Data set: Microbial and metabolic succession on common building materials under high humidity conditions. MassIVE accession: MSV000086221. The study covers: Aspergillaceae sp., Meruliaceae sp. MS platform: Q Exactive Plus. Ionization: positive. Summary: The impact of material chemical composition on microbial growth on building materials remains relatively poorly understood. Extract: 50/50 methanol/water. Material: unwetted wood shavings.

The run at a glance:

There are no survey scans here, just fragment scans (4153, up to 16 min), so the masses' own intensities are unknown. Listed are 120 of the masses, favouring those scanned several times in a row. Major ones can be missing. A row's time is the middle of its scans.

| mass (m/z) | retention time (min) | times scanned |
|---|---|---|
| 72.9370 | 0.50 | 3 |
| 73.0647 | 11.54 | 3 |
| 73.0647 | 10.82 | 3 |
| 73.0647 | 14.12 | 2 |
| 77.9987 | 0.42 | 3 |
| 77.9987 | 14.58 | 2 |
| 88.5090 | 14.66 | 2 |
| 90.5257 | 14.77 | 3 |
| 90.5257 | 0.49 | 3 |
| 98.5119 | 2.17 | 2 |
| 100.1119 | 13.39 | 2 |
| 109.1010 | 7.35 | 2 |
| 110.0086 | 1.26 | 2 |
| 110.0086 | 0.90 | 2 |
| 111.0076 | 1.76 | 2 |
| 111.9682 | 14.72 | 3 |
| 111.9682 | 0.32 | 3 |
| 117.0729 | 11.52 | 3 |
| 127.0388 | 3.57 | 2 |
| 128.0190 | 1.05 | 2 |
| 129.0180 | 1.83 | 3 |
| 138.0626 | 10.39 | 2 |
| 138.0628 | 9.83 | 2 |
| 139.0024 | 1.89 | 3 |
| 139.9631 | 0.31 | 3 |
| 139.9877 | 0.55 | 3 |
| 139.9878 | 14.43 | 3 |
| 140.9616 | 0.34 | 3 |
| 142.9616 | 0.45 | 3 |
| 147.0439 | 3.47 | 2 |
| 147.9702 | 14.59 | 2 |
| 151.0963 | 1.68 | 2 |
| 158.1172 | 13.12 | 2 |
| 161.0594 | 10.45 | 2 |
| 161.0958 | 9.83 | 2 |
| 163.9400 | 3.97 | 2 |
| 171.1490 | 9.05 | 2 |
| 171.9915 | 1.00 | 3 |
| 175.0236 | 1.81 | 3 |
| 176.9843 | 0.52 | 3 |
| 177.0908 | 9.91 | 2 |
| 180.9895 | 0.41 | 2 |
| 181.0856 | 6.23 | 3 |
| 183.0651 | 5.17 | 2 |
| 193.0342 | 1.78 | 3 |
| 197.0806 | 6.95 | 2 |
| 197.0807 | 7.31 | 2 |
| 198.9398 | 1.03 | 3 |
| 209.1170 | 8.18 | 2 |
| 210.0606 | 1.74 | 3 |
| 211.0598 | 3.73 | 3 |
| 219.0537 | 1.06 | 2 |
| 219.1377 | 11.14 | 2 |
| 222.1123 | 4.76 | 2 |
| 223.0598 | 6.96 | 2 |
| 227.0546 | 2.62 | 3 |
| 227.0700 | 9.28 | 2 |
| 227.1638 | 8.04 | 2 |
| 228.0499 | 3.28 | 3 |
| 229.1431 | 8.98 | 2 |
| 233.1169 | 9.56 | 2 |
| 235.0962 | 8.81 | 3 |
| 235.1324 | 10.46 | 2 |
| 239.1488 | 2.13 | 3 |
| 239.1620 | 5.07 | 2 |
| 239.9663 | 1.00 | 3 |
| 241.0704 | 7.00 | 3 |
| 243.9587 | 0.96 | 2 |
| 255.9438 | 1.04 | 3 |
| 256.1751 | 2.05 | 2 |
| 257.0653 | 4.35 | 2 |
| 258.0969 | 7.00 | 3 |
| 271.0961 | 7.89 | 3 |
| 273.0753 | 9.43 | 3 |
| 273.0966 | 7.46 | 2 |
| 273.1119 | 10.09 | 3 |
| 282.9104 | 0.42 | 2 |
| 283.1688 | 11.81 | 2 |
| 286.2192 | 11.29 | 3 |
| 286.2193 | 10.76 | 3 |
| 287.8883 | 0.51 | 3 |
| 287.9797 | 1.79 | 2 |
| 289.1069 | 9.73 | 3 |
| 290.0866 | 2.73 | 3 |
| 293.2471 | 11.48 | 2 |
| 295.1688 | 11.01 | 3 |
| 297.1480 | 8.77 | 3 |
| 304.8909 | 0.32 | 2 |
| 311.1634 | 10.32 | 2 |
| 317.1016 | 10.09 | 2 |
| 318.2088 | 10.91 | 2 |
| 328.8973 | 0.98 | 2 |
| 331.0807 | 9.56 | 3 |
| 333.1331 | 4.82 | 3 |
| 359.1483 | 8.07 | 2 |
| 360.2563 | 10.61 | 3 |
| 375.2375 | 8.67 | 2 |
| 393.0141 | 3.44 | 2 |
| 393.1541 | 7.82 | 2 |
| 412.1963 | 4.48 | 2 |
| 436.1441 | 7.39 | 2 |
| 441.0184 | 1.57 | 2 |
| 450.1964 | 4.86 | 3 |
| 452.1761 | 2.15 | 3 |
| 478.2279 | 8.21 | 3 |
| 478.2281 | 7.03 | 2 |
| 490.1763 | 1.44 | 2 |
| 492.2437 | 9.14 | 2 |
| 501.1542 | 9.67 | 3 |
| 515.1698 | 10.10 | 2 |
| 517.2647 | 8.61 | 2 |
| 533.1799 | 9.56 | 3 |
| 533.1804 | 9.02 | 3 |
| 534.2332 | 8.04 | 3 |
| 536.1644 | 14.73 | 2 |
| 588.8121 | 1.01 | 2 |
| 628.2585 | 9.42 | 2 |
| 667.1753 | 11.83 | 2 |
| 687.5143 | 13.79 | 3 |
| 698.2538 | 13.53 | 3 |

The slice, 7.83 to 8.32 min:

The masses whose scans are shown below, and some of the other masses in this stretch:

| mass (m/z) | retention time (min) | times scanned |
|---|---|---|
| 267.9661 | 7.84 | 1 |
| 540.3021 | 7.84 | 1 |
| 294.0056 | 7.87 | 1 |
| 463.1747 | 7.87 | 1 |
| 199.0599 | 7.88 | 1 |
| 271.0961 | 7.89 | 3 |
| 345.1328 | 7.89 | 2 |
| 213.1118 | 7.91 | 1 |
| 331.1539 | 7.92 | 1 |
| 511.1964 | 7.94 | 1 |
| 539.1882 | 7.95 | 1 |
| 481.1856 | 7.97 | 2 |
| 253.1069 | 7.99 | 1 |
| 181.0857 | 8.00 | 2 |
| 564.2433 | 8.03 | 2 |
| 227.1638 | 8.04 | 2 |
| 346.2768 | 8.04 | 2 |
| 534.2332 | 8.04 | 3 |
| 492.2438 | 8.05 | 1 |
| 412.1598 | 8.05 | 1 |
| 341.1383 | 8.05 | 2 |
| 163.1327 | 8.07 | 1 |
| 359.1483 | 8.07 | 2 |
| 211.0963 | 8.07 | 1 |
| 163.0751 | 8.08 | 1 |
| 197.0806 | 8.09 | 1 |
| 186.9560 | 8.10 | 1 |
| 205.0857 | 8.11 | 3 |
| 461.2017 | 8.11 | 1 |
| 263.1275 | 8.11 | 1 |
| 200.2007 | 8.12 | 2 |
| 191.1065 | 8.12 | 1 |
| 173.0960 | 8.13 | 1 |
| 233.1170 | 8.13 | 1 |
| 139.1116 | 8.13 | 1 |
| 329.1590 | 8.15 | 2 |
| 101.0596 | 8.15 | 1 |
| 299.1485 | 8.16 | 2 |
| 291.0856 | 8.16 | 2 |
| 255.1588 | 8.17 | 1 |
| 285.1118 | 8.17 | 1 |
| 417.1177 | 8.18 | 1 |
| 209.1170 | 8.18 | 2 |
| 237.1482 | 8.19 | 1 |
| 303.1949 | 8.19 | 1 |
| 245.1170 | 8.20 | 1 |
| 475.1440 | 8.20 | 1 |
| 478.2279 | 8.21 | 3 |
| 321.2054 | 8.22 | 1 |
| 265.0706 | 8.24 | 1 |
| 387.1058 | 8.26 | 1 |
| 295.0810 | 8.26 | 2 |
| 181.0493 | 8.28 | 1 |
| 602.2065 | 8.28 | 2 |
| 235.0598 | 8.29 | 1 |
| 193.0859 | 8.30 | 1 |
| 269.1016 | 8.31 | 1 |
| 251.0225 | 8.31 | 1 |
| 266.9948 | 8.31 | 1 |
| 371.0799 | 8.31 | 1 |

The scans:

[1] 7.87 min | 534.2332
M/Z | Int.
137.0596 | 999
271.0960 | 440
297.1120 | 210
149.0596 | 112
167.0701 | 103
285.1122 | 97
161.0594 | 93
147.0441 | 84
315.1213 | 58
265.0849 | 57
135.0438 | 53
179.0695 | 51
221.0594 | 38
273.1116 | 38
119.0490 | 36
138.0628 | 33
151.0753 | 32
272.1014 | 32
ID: Likely formula C27H32O10 ([M+NH4]+, ion C27H36NO10+).
Peaks: 315.1213 C18H19O5+; 297.1120 C18H17O4+; 285.1122 C17H17O4+; 271.0960 C16H15O4+; 265.0849 C17H13O3+; 179.0695 C10H11O3+; 167.0701 C9H11O3+; 161.0594 C10H9O2+; 149.0596 C9H9O2+; 147.0441 C9H7O2+; 137.0596 C8H9O2+; 135.0438 C8H7O2+
Possible structures for C27H32O10 [M+NH4]+ (probability): COc1cc(C(O)C(CO)Oc2ccc(C(O)C(CO)c3ccc(O)c(OC)c3)cc2OC)ccc1O (0.44); COc1cc(C(O)C(CO)Oc2ccc(C(O)C(CO)Oc3ccccc3OC)cc2OC)ccc1O (0.06); something else (0.50)

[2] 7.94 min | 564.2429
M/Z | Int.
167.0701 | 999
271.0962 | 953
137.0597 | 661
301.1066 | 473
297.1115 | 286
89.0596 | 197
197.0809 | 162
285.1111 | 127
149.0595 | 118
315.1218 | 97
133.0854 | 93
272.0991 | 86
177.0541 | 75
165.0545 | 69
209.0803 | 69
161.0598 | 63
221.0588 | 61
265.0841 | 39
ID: Likely formula C28H34O11 ([M+NH4]+, ion C28H38NO11+).
Peaks: 315.1218 C18H19O5+; 301.1066 C17H17O5+; 297.1115 C18H17O4+; 285.1111 C17H17O4+; 271.0962 C16H15O4+; 221.0588 C15H9O2+; 209.0803 C11H13O4+; 197.0809 C10H13O4+; 177.0541 C10H9O3+; 167.0701 C9H11O3+; 165.0545 C9H9O3+; 161.0598 C10H9O2+; 149.0595 C9H9O2+; 137.0597 C8H9O2+; 133.0854 C6H13O3+; 89.0596 C4H9O2+

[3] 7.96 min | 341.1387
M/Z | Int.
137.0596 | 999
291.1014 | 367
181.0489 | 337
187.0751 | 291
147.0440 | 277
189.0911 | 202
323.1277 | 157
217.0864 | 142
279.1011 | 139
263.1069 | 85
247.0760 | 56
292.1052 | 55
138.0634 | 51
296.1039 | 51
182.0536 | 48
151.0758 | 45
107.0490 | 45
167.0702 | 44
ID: Ion formula C20H21O5+; adduct and structure open.
Peaks: 323.1277 C20H19O4+ (H2O lost); 291.1014 C19H15O3+; 279.1011 C18H15O3+ (C2H6O2 lost); 263.1069 C18H15O2+ (C2H6O3 lost); 247.0760 C17H11O2+; 217.0864 C13H13O3+; 189.0911 C12H13O2+; 187.0751 C12H11O2+; 181.0489 C9H9O4+; 167.0702 C9H11O3+; 151.0758 C9H11O2+; 147.0440 C9H7O2+; 137.0596 C8H9O2+; 107.0490 C7H7O+

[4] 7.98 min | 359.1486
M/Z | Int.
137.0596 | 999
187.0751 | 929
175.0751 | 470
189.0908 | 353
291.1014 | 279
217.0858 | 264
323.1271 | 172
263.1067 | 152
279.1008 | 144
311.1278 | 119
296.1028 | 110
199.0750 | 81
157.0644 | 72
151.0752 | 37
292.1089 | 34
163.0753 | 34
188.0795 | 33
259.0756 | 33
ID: [M+H]+ of C20H22O6. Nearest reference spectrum pinoresinol, COc1cc(C2OCC3C(c4ccc(O)c(OC)c4)OCC23)ccc1O; the fit is partial, so an isomer is as likely.
Peaks: 323.1271 C20H19O4+ (2 H2O lost); 311.1278 C19H19O4+ (CH4O2 lost); 296.1028 C18H16O4+•; 291.1014 C19H15O3+; 279.1008 C18H15O3+; 263.1067 C18H15O2+; 259.0756 C18H11O2+; 217.0858 C13H13O3+; 199.0750 C13H11O2+; 189.0908 C12H13O2+; 187.0751 C12H11O2+; 175.0751 C11H11O2+; 157.0644 C11H9O+; 151.0752 C9H11O2+; 137.0596 C8H9O2+

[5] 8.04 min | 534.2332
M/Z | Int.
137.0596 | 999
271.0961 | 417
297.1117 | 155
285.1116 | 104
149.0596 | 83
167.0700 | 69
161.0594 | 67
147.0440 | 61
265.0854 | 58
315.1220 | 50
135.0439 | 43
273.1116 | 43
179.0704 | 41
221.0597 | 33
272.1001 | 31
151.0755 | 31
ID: Likely formula C27H32O10 ([M+NH4]+, ion C27H36NO10+).
Peaks: 315.1220 C18H19O5+; 297.1117 C18H17O4+; 285.1116 C17H17O4+; 273.1116 C16H17O4+; 271.0961 C16H15O4+; 265.0854 C17H13O3+; 179.0704 C10H11O3+; 167.0700 C9H11O3+; 161.0594 C10H9O2+; 149.0596 C9H9O2+; 147.0440 C9H7O2+; 137.0596 C8H9O2+; 135.0439 C8H7O2+
Possible structures for C27H32O10 [M+NH4]+ (probability): COc1cc(C(O)C(CO)Oc2ccc(C(O)C(CO)c3ccc(O)c(OC)c3)cc2OC)ccc1O (0.44); COc1cc(C(O)C(CO)Oc2ccc(C(O)C(CO)Oc3ccccc3OC)cc2OC)ccc1O (0.06); something else (0.50)

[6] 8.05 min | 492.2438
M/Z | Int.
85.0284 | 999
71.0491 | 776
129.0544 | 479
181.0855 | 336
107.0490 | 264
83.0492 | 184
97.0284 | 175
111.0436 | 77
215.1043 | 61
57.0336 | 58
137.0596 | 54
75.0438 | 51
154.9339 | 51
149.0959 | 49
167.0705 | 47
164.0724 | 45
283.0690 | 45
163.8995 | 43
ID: Likely formula C22H34O11 ([M+NH4]+, ion C22H38NO11+).
Peaks: 181.0855 C10H13O3+; 167.0705 C9H11O3+; 149.0959 C10H13O+; 137.0596 C8H9O2+; 129.0544 C6H9O3+; 111.0436 C6H7O2+; 107.0490 C7H7O+; 97.0284 C5H5O2+; 85.0284 C4H5O2+; 83.0492 C5H7O+; 75.0438 C3H7O2+; 71.0491 C4H7O+; 57.0336 C3H5O+

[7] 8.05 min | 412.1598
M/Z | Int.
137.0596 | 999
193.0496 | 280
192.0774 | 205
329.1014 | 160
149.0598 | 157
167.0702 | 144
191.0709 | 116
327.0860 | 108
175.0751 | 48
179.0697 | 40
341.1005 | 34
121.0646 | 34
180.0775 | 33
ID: Likely formula C19H22O9 ([M+NH4]+, ion C19H26NO9+).
Peaks: 329.1014 C18H17O6+; 327.0860 C18H15O6+; 193.0496 C10H9O4+; 192.0774 C11H12O3+•; 191.0709 C11H11O3+; 179.0697 C10H11O3+; 175.0751 C11H11O2+; 167.0702 C9H11O3+; 149.0598 C9H9O2+; 137.0596 C8H9O2+
Possible structures for C19H22O9 [M+NH4]+ (probability): COc1cc(C(=O)O)ccc1OC(CO)C(O)c1cc(OC)c(O)c(OC)c1 (in silico) (0.14); something else (0.86)

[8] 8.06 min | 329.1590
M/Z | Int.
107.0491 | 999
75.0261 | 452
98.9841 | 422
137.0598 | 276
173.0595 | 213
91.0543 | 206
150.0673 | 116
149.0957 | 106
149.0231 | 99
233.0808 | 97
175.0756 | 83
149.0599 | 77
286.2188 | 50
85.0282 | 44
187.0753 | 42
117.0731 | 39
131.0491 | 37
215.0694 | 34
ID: Likely formula C16H24O7 ([M+H]+, ion C16H25O7+).
Peaks: 233.0808 C13H13O4+; 175.0756 C11H11O2+; 173.0595 C11H9O2+; 150.0673 C9H10O2+•; 149.0957 C10H13O+; 149.0599 C9H9O2+; 149.0231 C8H5O3+; 137.0598 C8H9O2+; 107.0491 C7H7O+; 91.0543 C7H7+; 85.0282 C4H5O2+
Possible structures for C16H24O7 [M+H]+ (probability): Rhododendrin, CC(CCc1ccc(O)cc1)OC1OC(CO)C(O)C(O)C1O (0.49); CC(O)CCc1ccc(OC2OC(CO)C(O)C(O)C2O)cc1 (0.16); CC(CCc1ccc(O)cc1)OC1C(O)C(O)OC(CO)C1O (0.03); something else (0.32)

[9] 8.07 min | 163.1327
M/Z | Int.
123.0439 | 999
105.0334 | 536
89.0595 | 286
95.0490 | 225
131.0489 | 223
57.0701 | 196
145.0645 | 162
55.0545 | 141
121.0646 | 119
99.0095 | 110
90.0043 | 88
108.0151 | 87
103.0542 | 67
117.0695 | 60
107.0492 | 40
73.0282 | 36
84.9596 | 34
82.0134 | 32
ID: Likely formula C8H18O3 ([M+H]+, ion C8H19O3+). Some main peaks are unassigned, so the spectrum may be mixed.

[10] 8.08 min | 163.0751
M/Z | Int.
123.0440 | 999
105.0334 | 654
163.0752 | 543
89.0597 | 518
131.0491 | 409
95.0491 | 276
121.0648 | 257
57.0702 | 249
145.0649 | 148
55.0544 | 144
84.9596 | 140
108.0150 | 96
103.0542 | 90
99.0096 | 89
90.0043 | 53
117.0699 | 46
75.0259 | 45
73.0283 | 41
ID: Ion formula C10H11O2+; adduct and structure open.
Peaks: 163.0752 C10H11O2+ precursor; 145.0649 C10H9O+ (H2O lost); 131.0491 C9H7O+ (CH4O lost); 123.0440 C7H7O2+ (C3H4 lost); 121.0648 C8H9O+ (C2H2O lost); 117.0699 C9H9+ (CH2O2 lost); 105.0334 C7H5O+ (C3H6O lost); 103.0542 C8H7+ (C2H4O2 lost); 95.0491 C6H7O+ (C4H4O lost); 73.0283 C3H5O2+ (C7H6 lost); 55.0544 C4H7+

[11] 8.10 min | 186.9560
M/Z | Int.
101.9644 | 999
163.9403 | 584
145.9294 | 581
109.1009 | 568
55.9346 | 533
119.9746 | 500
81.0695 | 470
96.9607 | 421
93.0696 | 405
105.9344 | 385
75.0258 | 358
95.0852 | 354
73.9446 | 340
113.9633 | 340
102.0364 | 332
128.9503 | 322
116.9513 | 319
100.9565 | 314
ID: Likely inorganic or metal-containing ion.

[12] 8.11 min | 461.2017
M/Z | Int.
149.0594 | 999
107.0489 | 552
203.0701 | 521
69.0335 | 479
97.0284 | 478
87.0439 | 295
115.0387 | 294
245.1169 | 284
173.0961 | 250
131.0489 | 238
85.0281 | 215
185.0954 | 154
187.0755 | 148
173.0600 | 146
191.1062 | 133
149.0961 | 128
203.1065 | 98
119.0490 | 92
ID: C21H32O11, [M+H]+: CC(CCc1ccc(O)cc1)OC1OC(COC2OCC(O)(CO)C2O)C(O)C(O)C1O or an isomer (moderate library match). The spectrum does not separate it from 4-(4-Hydroxyphenyl)-2-butanyl 6-O-[(4xi)-alpha-L-threo-pentofuranosyl]-beta-D-glucopyranoside (CC(CCc1ccc(O)cc1)OC1OC(COC2OC(CO)C(O)C2O)C(O)C(O)C1O).
Peaks: 245.1169 C15H17O3+; 203.1065 C13H15O2+; 203.0701 C12H11O3+; 191.1062 C12H15O2+; 187.0755 C12H11O2+; 185.0954 C13H13O+; 173.0961 C12H13O+; 173.0600 C11H9O2+; 149.0961 C10H13O+; 149.0594 C9H9O2+; 131.0489 C9H7O+; 119.0490 C8H7O+; 115.0387 C5H7O3+; 107.0489 C7H7O+; 97.0284 C5H5O2+; 87.0439 C4H7O2+; 85.0281 C4H5O2+; 69.0335 C4H5O+

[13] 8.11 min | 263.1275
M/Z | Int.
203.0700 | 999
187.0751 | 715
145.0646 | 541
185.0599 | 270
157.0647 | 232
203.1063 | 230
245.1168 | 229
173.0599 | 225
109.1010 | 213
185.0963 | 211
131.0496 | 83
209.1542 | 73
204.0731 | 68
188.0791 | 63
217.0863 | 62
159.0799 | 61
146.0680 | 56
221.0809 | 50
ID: Ion formula C15H19O4+; adduct and structure open.
Peaks: 245.1168 C15H17O3+ (H2O lost); 221.0809 C12H13O4+ (C3H6 lost); 217.0863 C13H13O3+ (C2H6O lost); 203.1063 C13H15O2+ (C2H4O2 lost); 203.0700 C12H11O3+ (C3H8O lost); 187.0751 C12H11O2+ (C3H8O2 lost); 185.0963 C13H13O+ (C2H6O3 lost); 185.0599 C12H9O2+; 173.0599 C11H9O2+ (C4H10O2 lost); 159.0799 C11H11O+; 157.0647 C11H9O+; 145.0646 C10H9O+; 131.0496 C9H7O+; 109.1010 C8H13+

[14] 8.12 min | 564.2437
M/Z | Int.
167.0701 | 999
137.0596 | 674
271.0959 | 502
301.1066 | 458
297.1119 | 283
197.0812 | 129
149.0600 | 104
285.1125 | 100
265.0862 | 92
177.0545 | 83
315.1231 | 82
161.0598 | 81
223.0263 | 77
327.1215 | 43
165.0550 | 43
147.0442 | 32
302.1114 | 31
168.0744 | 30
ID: Likely formula C28H34O11 ([M+NH4]+, ion C28H38NO11+).
Peaks: 327.1215 C19H19O5+; 315.1231 C18H19O5+; 301.1066 C17H17O5+; 297.1119 C18H17O4+; 285.1125 C17H17O4+; 271.0959 C16H15O4+; 265.0862 C17H13O3+; 197.0812 C10H13O4+; 177.0545 C10H9O3+; 167.0701 C9H11O3+; 165.0550 C9H9O3+; 161.0598 C10H9O2+; 149.0600 C9H9O2+; 137.0596 C8H9O2+

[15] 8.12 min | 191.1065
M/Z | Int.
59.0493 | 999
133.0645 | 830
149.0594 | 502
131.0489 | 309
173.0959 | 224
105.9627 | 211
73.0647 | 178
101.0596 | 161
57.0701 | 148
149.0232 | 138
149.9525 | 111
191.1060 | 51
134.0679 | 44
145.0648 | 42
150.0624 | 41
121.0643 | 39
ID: Ion formula C12H15O2+; adduct and structure open.
Peaks: 191.1060 C12H15O2+ precursor; 173.0959 C12H13O+ (H2O lost); 149.0594 C9H9O2+ (C3H6 lost); 145.0648 C10H9O+ (C2H6O lost); 133.0645 C9H9O+ (C3H6O lost); 131.0489 C9H7O+ (C3H8O lost); 101.0596 C5H9O2+ (C7H6 lost); 73.0647 C4H9O+; 59.0493 C3H7O+; 57.0701 C4H9+

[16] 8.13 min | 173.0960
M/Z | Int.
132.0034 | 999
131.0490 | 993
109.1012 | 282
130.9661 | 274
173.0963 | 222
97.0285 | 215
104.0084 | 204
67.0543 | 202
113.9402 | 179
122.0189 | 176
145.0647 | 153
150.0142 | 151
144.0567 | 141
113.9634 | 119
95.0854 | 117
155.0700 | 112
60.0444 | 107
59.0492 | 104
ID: Best ion formula, uncertain: C12H13O+.

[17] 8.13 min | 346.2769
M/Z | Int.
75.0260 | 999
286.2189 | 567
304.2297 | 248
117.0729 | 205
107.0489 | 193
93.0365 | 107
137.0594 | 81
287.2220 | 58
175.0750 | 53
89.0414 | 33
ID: Mass differences fit C3H6 to 304.2297. Low-mass fragments fit 107.0489 C7H7O+. Candidate ion formulas, none certain: C19H40NO2S+ 0.33.

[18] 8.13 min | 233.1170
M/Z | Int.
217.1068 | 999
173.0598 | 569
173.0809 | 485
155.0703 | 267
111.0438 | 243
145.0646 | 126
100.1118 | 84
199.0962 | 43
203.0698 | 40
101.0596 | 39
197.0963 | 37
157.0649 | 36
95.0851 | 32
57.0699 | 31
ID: Mass differences fit C6H6 to 155.0703. Low-mass fragments fit 155.0703 C8H11O3+, 100.1118 C6H14N+.

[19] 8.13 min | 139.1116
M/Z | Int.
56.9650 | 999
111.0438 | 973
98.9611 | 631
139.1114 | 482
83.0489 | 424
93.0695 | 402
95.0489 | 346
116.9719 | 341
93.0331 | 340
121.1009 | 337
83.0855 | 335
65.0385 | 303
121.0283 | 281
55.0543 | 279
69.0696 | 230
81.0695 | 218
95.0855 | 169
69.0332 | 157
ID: Ion formula C9H15O+; adduct and structure open. Possibly formed in the source.

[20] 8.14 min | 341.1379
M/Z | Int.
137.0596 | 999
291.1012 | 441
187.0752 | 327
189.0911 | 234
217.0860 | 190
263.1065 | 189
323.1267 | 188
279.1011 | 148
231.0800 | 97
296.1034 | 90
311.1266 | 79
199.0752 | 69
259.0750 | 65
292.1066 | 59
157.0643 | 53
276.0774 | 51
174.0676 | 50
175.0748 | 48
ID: Elutes with scan 4, and together they fit one molecule, C20H22O6, as [M+H]+ there and [M+H-H2O]+ here. That would make the ion C20H21O5+.
Peaks: 323.1267 C20H19O4+ (H2O lost); 311.1266 C19H19O4+ (CH2O lost); 291.1012 C19H15O3+; 279.1011 C18H15O3+ (C2H6O2 lost); 263.1065 C18H15O2+ (C2H6O3 lost); 259.0750 C18H11O2+; 231.0800 C17H11O+; 217.0860 C13H13O3+; 199.0752 C13H11O2+; 189.0911 C12H13O2+; 187.0752 C12H11O2+; 175.0748 C11H11O2+; 157.0643 C11H9O+; 137.0596 C8H9O2+

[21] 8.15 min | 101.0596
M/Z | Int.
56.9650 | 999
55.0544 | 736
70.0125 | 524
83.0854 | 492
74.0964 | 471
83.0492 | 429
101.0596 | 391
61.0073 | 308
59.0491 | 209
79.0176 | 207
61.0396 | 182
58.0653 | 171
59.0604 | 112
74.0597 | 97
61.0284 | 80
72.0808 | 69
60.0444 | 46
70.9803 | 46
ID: Ion formula C5H9O2+; adduct and structure open. Possibly formed in the source.

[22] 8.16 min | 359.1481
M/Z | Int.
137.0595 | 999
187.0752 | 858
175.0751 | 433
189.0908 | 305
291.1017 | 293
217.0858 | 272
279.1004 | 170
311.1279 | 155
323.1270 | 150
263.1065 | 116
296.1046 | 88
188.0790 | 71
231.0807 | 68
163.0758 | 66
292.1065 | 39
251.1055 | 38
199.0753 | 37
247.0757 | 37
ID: Level 3: C20H22O6 | [M+H]+ | pinoresinol or isomer | COc1cc(C2OCC3C(c4ccc(O)c(OC)c4)OCC23)ccc1O.
Peaks: 323.1270 C20H19O4+ (2 H2O lost); 311.1279 C19H19O4+ (CH4O2 lost); 291.1017 C19H15O3+; 279.1004 C18H15O3+; 263.1065 C18H15O2+; 251.1055 C17H15O2+; 247.0757 C17H11O2+; 231.0807 C17H11O+; 217.0858 C13H13O3+; 199.0753 C13H11O2+; 189.0908 C12H13O2+; 187.0752 C12H11O2+; 175.0751 C11H11O2+; 137.0595 C8H9O2+

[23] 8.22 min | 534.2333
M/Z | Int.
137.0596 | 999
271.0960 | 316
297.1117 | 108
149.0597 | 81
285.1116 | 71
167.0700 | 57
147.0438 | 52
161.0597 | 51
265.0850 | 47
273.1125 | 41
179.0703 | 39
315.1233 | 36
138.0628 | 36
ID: Likely formula C27H32O10 ([M+NH4]+, ion C27H36NO10+).
Peaks: 297.1117 C18H17O4+; 285.1116 C17H17O4+; 273.1125 C16H17O4+; 271.0960 C16H15O4+; 265.0850 C17H13O3+; 167.0700 C9H11O3+; 161.0597 C10H9O2+; 149.0597 C9H9O2+; 147.0438 C9H7O2+; 137.0596 C8H9O2+
Possible structures for C27H32O10 [M+NH4]+ (probability): COc1cc(C(O)C(CO)Oc2ccc(C(O)C(CO)c3ccc(O)c(OC)c3)cc2OC)ccc1O (0.44); COc1cc(C(O)C(CO)Oc2ccc(C(O)C(CO)Oc3ccccc3OC)cc2OC)ccc1O (0.06); something else (0.50)

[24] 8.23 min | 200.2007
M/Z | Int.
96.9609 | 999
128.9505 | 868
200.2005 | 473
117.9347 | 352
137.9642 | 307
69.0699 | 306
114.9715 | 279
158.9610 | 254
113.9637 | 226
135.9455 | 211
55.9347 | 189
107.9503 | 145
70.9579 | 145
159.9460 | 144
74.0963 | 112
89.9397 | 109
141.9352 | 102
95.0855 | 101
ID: Best ion formula, uncertain: C12H26NO+. A better scan would help confirm this. Some main peaks are unassigned, so the spectrum may be mixed.

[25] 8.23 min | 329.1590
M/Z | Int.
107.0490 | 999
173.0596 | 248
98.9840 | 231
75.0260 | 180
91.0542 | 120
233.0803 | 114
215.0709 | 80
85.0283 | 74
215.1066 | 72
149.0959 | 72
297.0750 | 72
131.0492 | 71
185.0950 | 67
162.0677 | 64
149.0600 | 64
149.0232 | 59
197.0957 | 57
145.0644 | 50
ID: Likely formula C16H24O7 ([M+H]+, ion C16H25O7+).
Peaks: 233.0803 C13H13O4+; 215.1066 C14H15O2+; 215.0709 C13H11O3+; 197.0957 C14H13O+; 185.0950 C13H13O+; 173.0596 C11H9O2+; 149.0959 C10H13O+; 149.0600 C9H9O2+; 149.0232 C8H5O3+; 145.0644 C10H9O+; 131.0492 C9H7O+; 107.0490 C7H7O+; 91.0542 C7H7+; 85.0283 C4H5O2+
Possible structures for C16H24O7 [M+H]+ (probability): Rhododendrin, CC(CCc1ccc(O)cc1)OC1OC(CO)C(O)C(O)C1O (0.47); CC(O)CCc1ccc(OC2OC(CO)C(O)C(O)C2O)cc1 (0.10); something else (0.43)

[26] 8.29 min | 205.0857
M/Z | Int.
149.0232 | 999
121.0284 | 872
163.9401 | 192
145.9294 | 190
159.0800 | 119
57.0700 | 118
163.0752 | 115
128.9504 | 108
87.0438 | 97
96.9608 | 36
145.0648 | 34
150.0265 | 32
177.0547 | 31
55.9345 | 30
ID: Tentatively Monobutyl phthalate, CCCCOC(=O)c1ccccc1C(=O)O (C12H14O4, [M+H-H2O]+).
Peaks: 163.0752 C10H11O2+ (C2H2O lost); 159.0800 C11H11O+ (CH2O2 lost); 149.0232 C8H5O3+ (C4H8 lost); 121.0284 C7H5O2+ (C5H8O lost); 87.0438 C4H7O2+; 57.0700 C4H9+
Possible structures for C12H14O4 [M+H-H2O]+ (probability): Monobutyl phthalate, CCCCOC(=O)c1ccccc1C(=O)O (0.66); Diethyl phthalate, CCOC(=O)c1ccccc1C(=O)OCC (0.12); something else (0.22)

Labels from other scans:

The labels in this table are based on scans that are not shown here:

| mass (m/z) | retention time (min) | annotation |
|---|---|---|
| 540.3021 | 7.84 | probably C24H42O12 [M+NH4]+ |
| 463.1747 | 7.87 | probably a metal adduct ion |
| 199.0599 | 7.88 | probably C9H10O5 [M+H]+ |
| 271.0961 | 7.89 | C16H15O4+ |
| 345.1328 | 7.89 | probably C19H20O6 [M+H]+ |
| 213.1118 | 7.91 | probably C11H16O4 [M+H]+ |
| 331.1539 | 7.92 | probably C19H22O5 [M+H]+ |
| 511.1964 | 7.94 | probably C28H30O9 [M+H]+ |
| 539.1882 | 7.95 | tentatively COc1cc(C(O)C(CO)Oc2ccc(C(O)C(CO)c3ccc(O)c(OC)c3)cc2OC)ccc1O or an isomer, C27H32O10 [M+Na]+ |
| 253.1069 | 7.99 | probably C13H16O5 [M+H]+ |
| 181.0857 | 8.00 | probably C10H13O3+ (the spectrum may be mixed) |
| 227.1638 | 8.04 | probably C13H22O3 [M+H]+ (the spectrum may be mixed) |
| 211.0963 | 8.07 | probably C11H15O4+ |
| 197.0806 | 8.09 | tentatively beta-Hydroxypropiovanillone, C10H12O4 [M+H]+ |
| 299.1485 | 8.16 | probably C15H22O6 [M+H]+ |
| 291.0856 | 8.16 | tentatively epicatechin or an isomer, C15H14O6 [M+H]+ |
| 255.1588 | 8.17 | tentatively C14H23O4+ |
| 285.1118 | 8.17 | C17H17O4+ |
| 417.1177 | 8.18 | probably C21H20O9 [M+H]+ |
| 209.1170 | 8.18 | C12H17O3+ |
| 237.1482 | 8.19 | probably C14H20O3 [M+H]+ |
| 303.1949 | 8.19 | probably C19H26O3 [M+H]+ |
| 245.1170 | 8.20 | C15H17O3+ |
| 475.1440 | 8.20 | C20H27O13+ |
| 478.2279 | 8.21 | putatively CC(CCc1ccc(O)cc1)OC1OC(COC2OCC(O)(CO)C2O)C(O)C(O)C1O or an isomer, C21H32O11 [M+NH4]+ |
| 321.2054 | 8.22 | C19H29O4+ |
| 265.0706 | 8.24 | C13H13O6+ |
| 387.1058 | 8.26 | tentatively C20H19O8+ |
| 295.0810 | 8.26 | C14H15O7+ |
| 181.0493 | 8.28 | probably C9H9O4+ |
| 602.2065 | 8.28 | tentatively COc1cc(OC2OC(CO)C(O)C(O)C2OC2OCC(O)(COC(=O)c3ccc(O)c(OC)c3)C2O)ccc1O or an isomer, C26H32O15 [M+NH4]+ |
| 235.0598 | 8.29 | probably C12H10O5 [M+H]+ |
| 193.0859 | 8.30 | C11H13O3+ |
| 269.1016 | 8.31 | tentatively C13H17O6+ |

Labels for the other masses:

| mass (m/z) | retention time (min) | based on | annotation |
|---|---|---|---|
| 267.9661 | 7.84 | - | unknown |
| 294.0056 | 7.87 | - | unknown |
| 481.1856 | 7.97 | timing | probably [M+H-2H2O]+ of the molecule that gives 534.2332 (C27H32O10) |
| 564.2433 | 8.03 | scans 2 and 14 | probably C28H34O11 [M+NH4]+ |
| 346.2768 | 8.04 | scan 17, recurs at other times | unknown (perhaps background, or a peak's tail) |
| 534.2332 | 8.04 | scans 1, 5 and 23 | probably C27H32O10 [M+NH4]+ |
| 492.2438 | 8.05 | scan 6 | probably C22H34O11 [M+NH4]+ |
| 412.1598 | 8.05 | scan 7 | probably C19H22O9 [M+NH4]+ |
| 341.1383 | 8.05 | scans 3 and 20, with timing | probably [M+H-H2O]+ of the molecule that gives 359.1483 (tentatively pinoresinol or an isomer) |
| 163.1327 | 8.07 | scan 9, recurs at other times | probably C8H18O3 [M+H]+ (the spectrum may be mixed) (perhaps background, or a peak's tail) |
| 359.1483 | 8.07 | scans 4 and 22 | tentatively pinoresinol or an isomer, C20H22O6 [M+H]+ |
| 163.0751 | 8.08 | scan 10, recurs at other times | C10H11O2+ (perhaps background, or a peak's tail) |
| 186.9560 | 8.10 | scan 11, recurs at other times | probably an inorganic or metal-containing ion (perhaps background, or a peak's tail) |
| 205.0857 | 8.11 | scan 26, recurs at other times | tentatively Monobutyl phthalate, C12H14O4 [M+H-H2O]+, usually a lab contaminant (perhaps background, or a peak's tail) |
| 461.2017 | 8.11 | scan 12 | tentatively CC(CCc1ccc(O)cc1)OC1OC(COC2OCC(O)(CO)C2O)C(O)C(O)C1O or an isomer, C21H32O11 [M+H]+ |
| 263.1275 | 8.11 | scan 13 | C15H19O4+ |
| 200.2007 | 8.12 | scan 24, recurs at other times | tentatively C12H26NO+ (the spectrum may be mixed) (perhaps background, or a peak's tail) |
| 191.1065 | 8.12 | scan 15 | C12H15O2+ |
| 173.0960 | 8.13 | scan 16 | tentatively C12H13O+ |
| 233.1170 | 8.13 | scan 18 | unknown |
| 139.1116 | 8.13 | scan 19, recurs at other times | probably C9H15O+ (perhaps background, or a peak's tail) |
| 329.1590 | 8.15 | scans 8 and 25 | probably C16H24O7 [M+H]+ |
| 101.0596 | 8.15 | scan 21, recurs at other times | probably C5H9O2+ (perhaps background, or a peak's tail) |
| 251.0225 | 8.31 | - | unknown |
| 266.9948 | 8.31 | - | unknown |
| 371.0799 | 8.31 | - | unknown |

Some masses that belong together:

- At 8.04 min, 2 masses probably come from one molecule, C27H32O10: 534.2332 [M+NH4]+ and 481.1856 [M+H-2H2O]+.
- At 8.07 min, 2 masses probably come from one molecule, tentatively pinoresinol or an isomer (C20H22O6): 359.1483 [M+H]+ and 341.1383 [M+H-H2O]+.